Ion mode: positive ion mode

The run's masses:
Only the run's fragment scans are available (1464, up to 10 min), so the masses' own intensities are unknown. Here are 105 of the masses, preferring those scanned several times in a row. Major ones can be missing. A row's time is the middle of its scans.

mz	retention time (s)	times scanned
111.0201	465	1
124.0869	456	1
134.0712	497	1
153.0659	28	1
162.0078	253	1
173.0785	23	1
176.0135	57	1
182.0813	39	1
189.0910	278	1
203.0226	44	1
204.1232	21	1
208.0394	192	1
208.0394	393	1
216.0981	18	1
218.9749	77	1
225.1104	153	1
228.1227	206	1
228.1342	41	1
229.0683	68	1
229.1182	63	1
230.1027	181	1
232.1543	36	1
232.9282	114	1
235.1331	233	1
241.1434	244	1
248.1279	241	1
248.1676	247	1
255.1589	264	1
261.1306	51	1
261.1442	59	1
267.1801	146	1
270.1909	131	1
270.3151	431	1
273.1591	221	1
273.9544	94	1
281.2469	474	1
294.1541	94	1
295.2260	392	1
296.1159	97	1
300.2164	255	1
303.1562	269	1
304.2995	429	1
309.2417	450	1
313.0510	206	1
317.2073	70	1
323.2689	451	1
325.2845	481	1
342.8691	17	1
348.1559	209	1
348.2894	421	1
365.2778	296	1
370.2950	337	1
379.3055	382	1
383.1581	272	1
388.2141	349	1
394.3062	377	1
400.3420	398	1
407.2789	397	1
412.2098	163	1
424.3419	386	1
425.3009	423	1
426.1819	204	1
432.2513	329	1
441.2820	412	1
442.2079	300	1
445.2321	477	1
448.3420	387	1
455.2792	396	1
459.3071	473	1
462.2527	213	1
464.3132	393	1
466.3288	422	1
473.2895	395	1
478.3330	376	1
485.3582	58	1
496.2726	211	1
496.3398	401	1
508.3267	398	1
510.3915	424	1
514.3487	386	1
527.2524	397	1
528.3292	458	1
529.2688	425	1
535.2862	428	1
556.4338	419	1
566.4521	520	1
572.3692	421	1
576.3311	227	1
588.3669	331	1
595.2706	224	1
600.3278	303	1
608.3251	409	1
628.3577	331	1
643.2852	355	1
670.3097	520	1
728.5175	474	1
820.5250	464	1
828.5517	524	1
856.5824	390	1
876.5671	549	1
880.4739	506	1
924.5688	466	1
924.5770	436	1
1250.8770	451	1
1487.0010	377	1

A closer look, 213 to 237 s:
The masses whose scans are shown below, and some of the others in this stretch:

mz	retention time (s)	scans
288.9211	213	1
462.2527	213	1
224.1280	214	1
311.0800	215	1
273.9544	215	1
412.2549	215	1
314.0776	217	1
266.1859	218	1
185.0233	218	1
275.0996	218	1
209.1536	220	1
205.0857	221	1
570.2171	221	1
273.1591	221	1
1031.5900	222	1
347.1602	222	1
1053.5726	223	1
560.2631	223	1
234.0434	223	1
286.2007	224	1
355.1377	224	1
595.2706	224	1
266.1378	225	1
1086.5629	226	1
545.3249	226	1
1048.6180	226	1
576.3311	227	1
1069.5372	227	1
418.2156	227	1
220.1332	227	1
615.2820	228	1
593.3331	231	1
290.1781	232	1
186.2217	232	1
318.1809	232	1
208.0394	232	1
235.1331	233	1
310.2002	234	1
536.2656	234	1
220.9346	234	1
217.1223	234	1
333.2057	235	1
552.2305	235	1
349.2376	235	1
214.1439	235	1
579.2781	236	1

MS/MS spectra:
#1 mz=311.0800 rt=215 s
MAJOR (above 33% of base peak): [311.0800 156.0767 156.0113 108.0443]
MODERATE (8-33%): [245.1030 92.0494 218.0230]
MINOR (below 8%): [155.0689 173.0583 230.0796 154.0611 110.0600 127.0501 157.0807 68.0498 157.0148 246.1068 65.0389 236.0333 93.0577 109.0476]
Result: [M+H]+ of Sulfadimethoxine (C12H14N4O4S); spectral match. COc1cc(NS(=O)(=O)c2ccc(N)cc2)nc(OC)n1 Alternative with the same formula: Sulfadoxine (COc1ncnc(NS(=O)(=O)c2ccc(N)cc2)c1OC).
Annotated peaks:
  65.0389 = C5H5+
  92.0494 = C6H6N+
  108.0443 = C6H6NO+
  110.0600 = C6H8NO+
  127.0501 = C5H7N2O2+ (C7H8N2O2S lost)
  154.0611 = C6H8N3O2+ (C6H7NO2S lost)
  156.0113 = C6H6NO2S+ (C6H9N3O2 lost)
  156.0767 = C6H10N3O2+ (C6H5NO2S lost)
  218.0230 = C6H8N3O4S+ (C6H7N lost)
  245.1030 = C12H13N4O2+ (H2O2S lost)
  311.0800 = precursor

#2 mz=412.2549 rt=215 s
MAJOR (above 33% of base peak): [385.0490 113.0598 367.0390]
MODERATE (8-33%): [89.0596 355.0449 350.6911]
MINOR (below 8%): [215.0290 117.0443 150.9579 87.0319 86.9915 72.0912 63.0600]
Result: Fragments with one fitting formula: 117.0443 C7H5N2+, 113.0598 C6H9O2+, 89.0596 C4H9O2+.

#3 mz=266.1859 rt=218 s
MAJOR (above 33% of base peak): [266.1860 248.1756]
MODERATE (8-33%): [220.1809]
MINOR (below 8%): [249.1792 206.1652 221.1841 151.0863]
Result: C14H24N3O2+; most likely C14H23N3O2 as [M+H]+. No structure assigned.
Annotated peaks:
  220.1809 = C13H22N3+ (CH2O2 lost)
  248.1756 = C14H22N3O+ (H2O lost)
  266.1860 = precursor

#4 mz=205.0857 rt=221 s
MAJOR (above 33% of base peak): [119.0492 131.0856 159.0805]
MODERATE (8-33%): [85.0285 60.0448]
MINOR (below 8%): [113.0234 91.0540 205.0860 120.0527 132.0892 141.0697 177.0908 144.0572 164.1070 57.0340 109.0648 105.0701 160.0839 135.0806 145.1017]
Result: Composition C12H13O3+; not identified further.
Annotated peaks:
  85.0285 = C4H5O2+ (C8H8O lost)
  91.0540 = C7H7+ (C5H6O3 lost)
  113.0234 = C5H5O3+ (C7H8 lost)
  119.0492 = C8H7O+ (C4H6O2 lost)
  131.0856 = C10H11+ (C2H2O3 lost)
  159.0805 = C11H11O+ (CH2O2 lost)
  205.0860 = precursor

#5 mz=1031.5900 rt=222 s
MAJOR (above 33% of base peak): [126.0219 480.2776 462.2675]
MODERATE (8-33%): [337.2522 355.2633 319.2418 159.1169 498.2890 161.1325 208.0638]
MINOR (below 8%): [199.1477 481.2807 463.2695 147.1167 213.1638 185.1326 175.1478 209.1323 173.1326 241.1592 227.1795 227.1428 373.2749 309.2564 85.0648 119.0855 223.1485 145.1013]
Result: Composition C52H91N2O14S2+; not identified further.
Annotated peaks:
  126.0219 = C2H8NO3S+
  147.1167 = C11H15+
  159.1169 = C12H15+
  161.1325 = C12H17+
  175.1478 = C13H19+
  185.1326 = C14H17+
  199.1477 = C15H19+
  208.0638 = C7H14NO4S+
  213.1638 = C16H21+
  355.2633 = C24H35O2+
  462.2675 = C26H40NO4S+
  480.2776 = C26H42NO5S+

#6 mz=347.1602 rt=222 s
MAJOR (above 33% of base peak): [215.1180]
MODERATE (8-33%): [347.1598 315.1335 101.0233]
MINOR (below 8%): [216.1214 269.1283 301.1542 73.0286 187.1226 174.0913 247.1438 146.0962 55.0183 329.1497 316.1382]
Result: C18H23N2O5+; most likely C18H22N2O5 as [M+H]+. No structure assigned.
Annotated peaks:
  101.0233 = C4H5O3+
  215.1180 = C13H15N2O+ (C5H8O4 lost)
  269.1283 = C16H17N2O2+ (C2H6O3 lost)
  301.1542 = C17H21N2O3+ (CH2O2 lost)
  315.1335 = C17H19N2O4+ (CH4O lost)
  347.1598 = precursor

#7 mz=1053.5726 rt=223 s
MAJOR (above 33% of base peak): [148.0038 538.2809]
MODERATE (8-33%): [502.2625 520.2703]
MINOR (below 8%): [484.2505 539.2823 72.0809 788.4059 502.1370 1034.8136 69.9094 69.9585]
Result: Composition C52H90N2NaO14S2+; not identified further.
Candidates for C26H45NO7S [2M+Na]+, with the chance of each:
  taurohyocholic acid, CC(CCC(=O)NCCS(=O)(=O)O)C1CCC2C3C(O)C(O)C4CC(O)CCC4(C)C3CCC12C, p=0.13
  Taurocholic acid, CC(CCC(=O)NCCS(=O)(=O)O)C1CCC2C3C(O)CC4CC(O)CCC4(C)C3CC(O)C12C, p=0.07
  other, p=0.80

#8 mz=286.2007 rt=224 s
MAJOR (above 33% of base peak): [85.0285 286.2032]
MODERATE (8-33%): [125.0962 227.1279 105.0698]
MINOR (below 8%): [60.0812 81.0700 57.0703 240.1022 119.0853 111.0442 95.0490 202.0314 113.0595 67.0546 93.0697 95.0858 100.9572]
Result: CAR 8:1, C15H27NO4, [M+H]+; acylcarnitine by its class-specific fragments.
Annotated peaks:
  57.0703 = C4H9+
  60.0812 = C3H10N+
  81.0700 = C6H9+
  85.0285 = C4H5O2+
  95.0490 = C6H7O+ (C9H21NO3 lost)
  105.0698 = C8H9+
  111.0442 = C6H7O2+ (C9H21NO2 lost)
  113.0595 = C6H9O2+ (C9H19NO2 lost)
  119.0853 = C9H11+
  125.0962 = C8H13O+ (C7H15NO3 lost)
  227.1279 = C12H19O4+ (C3H9N lost)
  286.2032 = precursor

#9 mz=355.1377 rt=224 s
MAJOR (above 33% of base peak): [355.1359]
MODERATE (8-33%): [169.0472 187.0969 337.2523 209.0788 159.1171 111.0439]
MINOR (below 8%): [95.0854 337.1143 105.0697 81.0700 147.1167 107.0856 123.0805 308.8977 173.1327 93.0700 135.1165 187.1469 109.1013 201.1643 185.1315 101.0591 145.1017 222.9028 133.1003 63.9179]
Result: C15H24NaO8+; most likely C15H24O8 as [M+Na]+. No structure assigned. This scan alone may not settle the call.
Candidates for C15H24O8 [M+Na]+, with the chance of each:
  6-[2-(5-carboxypentanoyloxy)propoxy]-6-oxohexanoic acid, CC(COC(=O)CCCCC(=O)O)OC(=O)CCCCC(=O)O, p=0.36
  6-[3-(5-carboxypentanoyloxy)propoxy]-6-oxohexanoic acid, O=C(O)CCCCC(=O)OCCCOC(=O)CCCCC(=O)O, p=0.06
  6-[1-(5-carboxypentanoyloxy)propoxy]-6-oxohexanoic acid, CCC(OC(=O)CCCCC(=O)O)OC(=O)CCCCC(=O)O, p=0.03
  other, p=0.55
Annotated peaks:
  81.0700 = C6H9+
  93.0700 = C7H9+
  95.0854 = C7H11+
  101.0591 = C5H9O2+
  105.0697 = C8H9+
  107.0856 = C8H11+
  109.1013 = C8H13+
  111.0439 = C6H7O2+
  123.0805 = C8H11O+
  133.1003 = C10H13+
  135.1165 = C10H15+
  145.1017 = C11H13+
  147.1167 = C11H15+
  159.1171 = C12H15+
  169.0472 = C6H10NaO4+ (C9H14O4 lost)
  173.1327 = C13H17+
  187.0969 = C9H15O4+ (C6H9NaO4 lost)
  209.0788 = C9H14NaO4+ (C6H10O4 lost)
  355.1359 = precursor

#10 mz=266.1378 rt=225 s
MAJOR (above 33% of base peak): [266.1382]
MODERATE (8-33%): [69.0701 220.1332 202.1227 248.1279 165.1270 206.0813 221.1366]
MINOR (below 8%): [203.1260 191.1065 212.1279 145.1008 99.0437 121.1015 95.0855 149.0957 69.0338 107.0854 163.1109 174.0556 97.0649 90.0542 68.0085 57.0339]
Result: Best ion formula, uncertain: C14H20NO4+.
Annotated peaks:
  57.0339 = C3H5O+
  69.0338 = C4H5O+ (C10H15NO3 lost)
  69.0701 = C5H9+ (C9H11NO4 lost)
  90.0542 = C3H8NO2+ (C11H12O2 lost)
  95.0855 = C7H11+ (C7H9NO4 lost)
  97.0649 = C6H9O+ (C8H11NO3 lost)
  99.0437 = C5H7O2+ (C9H13NO2 lost)
  107.0854 = C8H11+ (C6H9NO4 lost)
  121.1015 = C9H13+ (C5H7NO4 lost)
  145.1008 = C11H13+ (C3H7NO4 lost)
  149.0957 = C10H13O+ (C4H7NO3 lost)
  163.1109 = C11H15O+ (C3H5NO3 lost)
  165.1270 = C11H17O+ (C3H3NO3 lost)
  191.1065 = C12H15O2+ (C2H5NO2 lost)
  202.1227 = C13H16NO+ (CH2O2 + H2O lost)
  206.0813 = C11H12NO3+ (C3H8O lost)
  212.1279 = C11H18NO3+ (C3H2O lost)
  220.1332 = C13H18NO2+ (CH2O2 lost)
  248.1279 = C14H18NO3+ (H2O lost)
  266.1382 = precursor

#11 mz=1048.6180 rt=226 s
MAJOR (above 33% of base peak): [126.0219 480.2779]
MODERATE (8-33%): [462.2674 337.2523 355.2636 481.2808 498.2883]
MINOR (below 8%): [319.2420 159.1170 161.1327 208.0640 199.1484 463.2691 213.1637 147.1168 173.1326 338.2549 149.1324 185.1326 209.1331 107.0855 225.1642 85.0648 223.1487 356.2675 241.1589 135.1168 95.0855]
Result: Composition C52H94N3O14S2+; not identified further. This ion alone may not settle the call.
Annotated peaks:
  126.0219 = C2H8NO3S+
  159.1170 = C12H15+
  161.1327 = C12H17+
  208.0640 = C7H14NO4S+
  355.2636 = C24H35O2+
  480.2779 = C26H42NO5S+
  498.2883 = C26H44NO6S+

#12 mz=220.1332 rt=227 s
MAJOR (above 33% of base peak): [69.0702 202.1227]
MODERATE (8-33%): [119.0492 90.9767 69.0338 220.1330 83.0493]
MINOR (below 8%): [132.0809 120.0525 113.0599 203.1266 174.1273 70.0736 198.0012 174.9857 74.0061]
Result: Best ion formula, uncertain: C13H18NO2+.
Annotated peaks:
  69.0338 = C4H5O+ (C9H13NO lost)
  69.0702 = C5H9+ (C8H9NO2 lost)
  83.0493 = C5H7O+ (C8H11NO lost)
  119.0492 = C8H7O+ (C5H11NO lost)
  132.0809 = C9H10N+ (C4H8O2 lost)
  202.1227 = C13H16NO+ (H2O lost)
  220.1330 = precursor

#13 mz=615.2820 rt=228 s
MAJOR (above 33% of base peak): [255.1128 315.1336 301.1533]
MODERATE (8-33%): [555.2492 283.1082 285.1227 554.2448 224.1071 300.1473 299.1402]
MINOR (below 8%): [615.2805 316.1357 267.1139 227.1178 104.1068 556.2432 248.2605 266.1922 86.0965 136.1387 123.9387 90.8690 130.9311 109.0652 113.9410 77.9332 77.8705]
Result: C34H39N4O7+; most likely C34H38N4O7 as [M+H]+. No structure assigned.
Annotated peaks:
  86.0965 = C5H12N+
  104.1068 = C5H14NO+
  224.1071 = C15H14NO+
  227.1178 = C14H15N2O+
  255.1128 = C15H15N2O2+
  267.1139 = C16H15N2O2+
  283.1082 = C16H15N2O3+
  285.1227 = C16H17N2O3+
  299.1402 = C17H19N2O3+
  300.1473 = C17H20N2O3+•
  301.1533 = C14H23NO6+•
  315.1336 = C17H19N2O4+
  555.2492 = C33H35N2O6+ (CH4N2O lost)
  556.2432 = C32H34N3O6+ (C2H5NO lost)
  615.2805 = precursor

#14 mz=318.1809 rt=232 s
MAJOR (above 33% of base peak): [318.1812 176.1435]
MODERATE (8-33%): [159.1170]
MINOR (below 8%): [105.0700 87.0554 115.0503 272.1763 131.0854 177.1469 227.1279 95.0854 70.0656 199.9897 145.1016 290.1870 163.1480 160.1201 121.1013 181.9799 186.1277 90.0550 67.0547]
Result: Formula C17H23N3O3 ([M+H]+), rings plus double bonds: 8. No structure assigned.
Annotated peaks:
  87.0554 = C3H7N2O+
  105.0700 = C8H9+
  115.0503 = C4H7N2O2+
  131.0854 = C10H11+ (C7H13N3O3 lost)
  159.1170 = C12H15+ (C5H9N3O3 lost)
  176.1435 = C12H18N+ (C5H6N2O3 lost)
  272.1763 = C16H22N3O+ (CH2O2 lost)
  318.1812 = precursor

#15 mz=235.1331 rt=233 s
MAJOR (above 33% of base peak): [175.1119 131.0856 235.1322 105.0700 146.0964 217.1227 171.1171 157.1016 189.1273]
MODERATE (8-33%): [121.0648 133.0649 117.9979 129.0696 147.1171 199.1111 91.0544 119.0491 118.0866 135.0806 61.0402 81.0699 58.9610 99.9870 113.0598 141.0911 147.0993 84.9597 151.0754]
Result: Composition C14H19O3+; not identified further.
Annotated peaks:
  81.0699 = C6H9+ (C8H10O3 lost)
  91.0544 = C7H7+ (C7H12O3 lost)
  105.0700 = C8H9+ (C6H10O3 lost)
  113.0598 = C6H9O2+ (C8H10O lost)
  119.0491 = C8H7O+ (C6H12O2 lost)
  121.0648 = C8H9O+ (C6H10O2 lost)
  129.0696 = C10H9+ (C4H10O3 lost)
  131.0856 = C10H11+ (C4H8O3 lost)
  133.0649 = C9H9O+ (C5H10O2 lost)
  135.0806 = C9H11O+ (C5H8O2 lost)
  141.0911 = C8H13O2+ (C6H6O lost)
  147.1171 = C11H15+ (C3H4O3 lost)
  151.0754 = C9H11O2+ (C5H8O lost)
  157.1016 = C12H13+ (C2H6O3 lost)
  171.1171 = C13H15+ (CH2O2 + H2O lost)
  175.1119 = C12H15O+ (C2H4O2 lost)
  189.1273 = C13H17O+ (CH2O2 lost)
  199.1111 = C14H15O+ (2 H2O lost)
  217.1227 = C14H17O2+ (H2O lost)
  235.1322 = precursor

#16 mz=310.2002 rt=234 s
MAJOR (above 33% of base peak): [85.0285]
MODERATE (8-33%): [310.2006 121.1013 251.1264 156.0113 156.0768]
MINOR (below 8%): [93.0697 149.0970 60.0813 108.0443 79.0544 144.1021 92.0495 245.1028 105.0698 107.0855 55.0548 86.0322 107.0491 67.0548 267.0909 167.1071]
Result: Lipid: CAR 10:3 (C17H27NO4, [M+H]+).
Annotated peaks:
  60.0813 = C3H10N+
  79.0544 = C6H7+
  85.0285 = C4H5O2+
  93.0697 = C7H9+
  108.0443 = C6H6NO+
  121.1013 = C9H13+ (C8H15NO4 lost)
  149.0970 = C10H13O+ (C7H15NO3 lost)
  310.2006 = precursor

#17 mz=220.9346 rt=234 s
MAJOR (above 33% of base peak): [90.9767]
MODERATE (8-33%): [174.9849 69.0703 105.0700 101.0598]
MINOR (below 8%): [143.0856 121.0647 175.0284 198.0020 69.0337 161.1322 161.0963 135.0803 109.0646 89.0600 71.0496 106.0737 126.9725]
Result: No annotation.

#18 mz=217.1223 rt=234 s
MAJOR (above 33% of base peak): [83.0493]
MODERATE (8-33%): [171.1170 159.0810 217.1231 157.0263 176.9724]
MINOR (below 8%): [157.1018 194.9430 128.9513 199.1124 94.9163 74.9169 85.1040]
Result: Composition C14H17O2+; not identified further.
Annotated peaks:
  83.0493 = C5H7O+ (C9H10O lost)
  157.1018 = C12H13+ (C2H4O2 lost)
  159.0810 = C11H11O+ (C3H6O lost)
  171.1170 = C13H15+ (CH2O2 lost)
  199.1124 = C14H15O+ (H2O lost)
  217.1231 = precursor

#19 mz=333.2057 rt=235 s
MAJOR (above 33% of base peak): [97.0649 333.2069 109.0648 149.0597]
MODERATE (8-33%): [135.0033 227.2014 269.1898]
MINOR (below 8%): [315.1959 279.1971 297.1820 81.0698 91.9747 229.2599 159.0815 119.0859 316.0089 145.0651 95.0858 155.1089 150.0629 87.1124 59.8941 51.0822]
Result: C20H29O4+; most likely C20H28O4 as [M+H]+. No structure assigned.
Candidates for C20H28O4 [M+H]+, with the chance of each:
  CC12CCC(=O)C=C1CCC1C2CCC2(C)C1CCC2(O)C(=O)O, p=0.22
  CC12CCC(=O)C=C1CCC1C2C(C(=O)O)CC2(C)C(O)CCC12, p=0.07
  CC12CCC(=O)C=C1CCC1C2CCC2(C)C(OC(=O)O)CCC12, p=0.05
  CC12CCC(=O)C=C1CCC1C2CCC2(C)C(C(=O)O)CCC12O, p=0.05
  11b-Hydroxyprogesterone, CC12CCC(=O)C=C1CCC1C2C(O)CC2(C)C(C(=O)O)CCC12, p=0.03
  other, p=0.58
Annotated peaks:
  81.0698 = C6H9+
  95.0858 = C7H11+
  97.0649 = C6H9O+
  109.0648 = C7H9O+
  119.0859 = C9H11+
  145.0651 = C10H9O+ (C10H20O3 lost)
  149.0597 = C9H9O2+ (C11H20O2 lost)
  269.1898 = C19H25O+ (CH2O2 + H2O lost)
  315.1959 = C20H27O3+ (H2O lost)
  333.2069 = precursor

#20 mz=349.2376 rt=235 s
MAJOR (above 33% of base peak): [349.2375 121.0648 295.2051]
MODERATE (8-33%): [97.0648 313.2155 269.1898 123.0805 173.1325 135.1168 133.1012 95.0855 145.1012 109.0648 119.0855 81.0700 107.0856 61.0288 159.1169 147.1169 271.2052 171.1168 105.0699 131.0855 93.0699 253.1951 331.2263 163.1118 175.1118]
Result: [M+H]+ of C21H32O4; best candidate, uncertain: 20beta-dihydrocorticosterone, CC12CCC(=O)C=C1CCC1C2C(O)CC2(C)C(C(O)CO)CCC12.
Candidates for C21H32O4 [M+H]+, with the chance of each:
  20beta-dihydrocorticosterone, CC12CCC(=O)C=C1CCC1C2C(O)CC2(C)C(C(O)CO)CCC12, p=0.53
  CC12CCC3C(CCC4=CC(=O)CC(O)C43C)C1CCC2C(O)CO, p=0.05
  other, p=0.42
Annotated peaks:
  61.0288 = C2H5O2+
  81.0700 = C6H9+
  93.0699 = C7H9+
  95.0855 = C7H11+
  97.0648 = C6H9O+
  105.0699 = C8H9+
  107.0856 = C8H11+
  109.0648 = C7H9O+
  119.0855 = C9H11+
  121.0648 = C8H9O+
  123.0805 = C8H11O+
  131.0855 = C10H11+
  133.1012 = C10H13+
  135.1168 = C10H15+
  145.1012 = C11H13+
  147.1169 = C11H15+
  159.1169 = C12H15+ (C9H18O4 lost)
  163.1118 = C11H15O+ (C10H18O3 lost)
  171.1168 = C13H15+ (C8H18O4 lost)
  173.1325 = C13H17+ (C8H16O4 lost)
  175.1118 = C12H15O+ (C9H18O3 lost)
  253.1951 = C19H25+
  269.1898 = C19H25O+
  271.2052 = C19H27O+ (C2H6O3 lost)
  295.2051 = C21H27O+ (3 H2O lost)
  313.2155 = C21H29O2+ (2 H2O lost)
  331.2263 = C21H31O3+ (H2O lost)
  349.2375 = precursor

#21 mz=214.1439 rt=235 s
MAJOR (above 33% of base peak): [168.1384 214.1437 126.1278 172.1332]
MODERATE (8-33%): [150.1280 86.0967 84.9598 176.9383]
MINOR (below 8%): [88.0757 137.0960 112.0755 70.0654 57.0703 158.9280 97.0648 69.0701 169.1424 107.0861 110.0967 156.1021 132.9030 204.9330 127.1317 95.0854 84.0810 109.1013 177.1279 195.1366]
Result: C11H20NO3+; most likely C11H19NO3 as [M+H]+. No structure assigned.
Candidates for C11H19NO3 [M+H]+, with the chance of each:
  4-methyl-2-[[(Z)-4-oxopent-2-en-2-yl]amino]pentanoic acid, CC(=O)C=C(C)NC(CC(C)C)C(=O)O, p=0.30
  CCC(C)C(NC(C)=CC(C)=O)C(=O)O (in silico), p=0.03
  other, p=0.67
Annotated peaks:
  57.0703 = C4H9+ (C7H11NO3 lost)
  70.0654 = C4H8N+ (C7H12O3 lost)
  86.0967 = C5H12N+ (C6H8O3 lost)
  88.0757 = C4H10NO+ (C7H10O2 lost)
  112.0755 = C6H10NO+ (C5H10O2 lost)
  126.1278 = C8H16N+ (C3H4O3 lost)
  137.0960 = C9H13O+ (C2H7NO2 lost)
  150.1280 = C10H16N+ (CH2O2 + H2O lost)
  168.1384 = C10H18NO+ (CH2O2 lost)
  172.1332 = C9H18NO2+ (C2H2O lost)
  214.1437 = precursor

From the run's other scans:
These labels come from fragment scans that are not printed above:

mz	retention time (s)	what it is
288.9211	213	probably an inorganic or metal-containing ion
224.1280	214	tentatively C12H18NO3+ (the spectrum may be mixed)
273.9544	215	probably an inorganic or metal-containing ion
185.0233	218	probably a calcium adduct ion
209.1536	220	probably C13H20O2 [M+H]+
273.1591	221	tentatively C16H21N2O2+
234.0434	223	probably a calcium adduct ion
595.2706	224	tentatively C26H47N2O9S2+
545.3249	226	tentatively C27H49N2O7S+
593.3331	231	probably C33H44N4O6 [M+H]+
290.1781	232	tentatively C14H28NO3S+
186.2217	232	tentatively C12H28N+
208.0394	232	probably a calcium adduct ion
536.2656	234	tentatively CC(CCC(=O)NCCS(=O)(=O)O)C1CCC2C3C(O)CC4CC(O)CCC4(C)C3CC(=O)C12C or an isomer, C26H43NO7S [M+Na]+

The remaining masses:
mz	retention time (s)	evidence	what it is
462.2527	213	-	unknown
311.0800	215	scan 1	putatively Sulfadimethoxine or an isomer, C12H14N4O4S [M+H]+, often an added standard
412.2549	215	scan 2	unknown
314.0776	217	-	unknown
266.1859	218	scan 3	probably C14H23N3O2 [M+H]+
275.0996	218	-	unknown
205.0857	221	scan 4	C12H13O3+
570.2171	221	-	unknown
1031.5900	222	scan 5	C52H91N2O14S2+
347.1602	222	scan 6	probably C18H22N2O5 [M+H]+
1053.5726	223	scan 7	C52H90N2NaO14S2+
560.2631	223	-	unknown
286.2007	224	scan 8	CAR 8:1, C15H27NO4 [M+H]+
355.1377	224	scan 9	probably C15H24O8 [M+Na]+
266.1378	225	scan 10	tentatively C14H20NO4+
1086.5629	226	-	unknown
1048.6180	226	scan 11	probably C52H94N3O14S2+
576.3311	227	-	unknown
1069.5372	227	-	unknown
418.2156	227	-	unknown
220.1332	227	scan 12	tentatively C13H18NO2+
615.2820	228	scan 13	probably C34H38N4O7 [M+H]+
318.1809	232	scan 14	probably C17H23N3O3 [M+H]+
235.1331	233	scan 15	C14H19O3+
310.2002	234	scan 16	CAR 10:3, C17H27NO4 [M+H]+
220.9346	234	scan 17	unknown
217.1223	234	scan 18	C14H17O2+
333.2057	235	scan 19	probably C20H28O4 [M+H]+
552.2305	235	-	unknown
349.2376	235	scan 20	tentatively 20beta-dihydrocorticosterone, C21H32O4 [M+H]+
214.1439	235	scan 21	probably C11H19NO3 [M+H]+
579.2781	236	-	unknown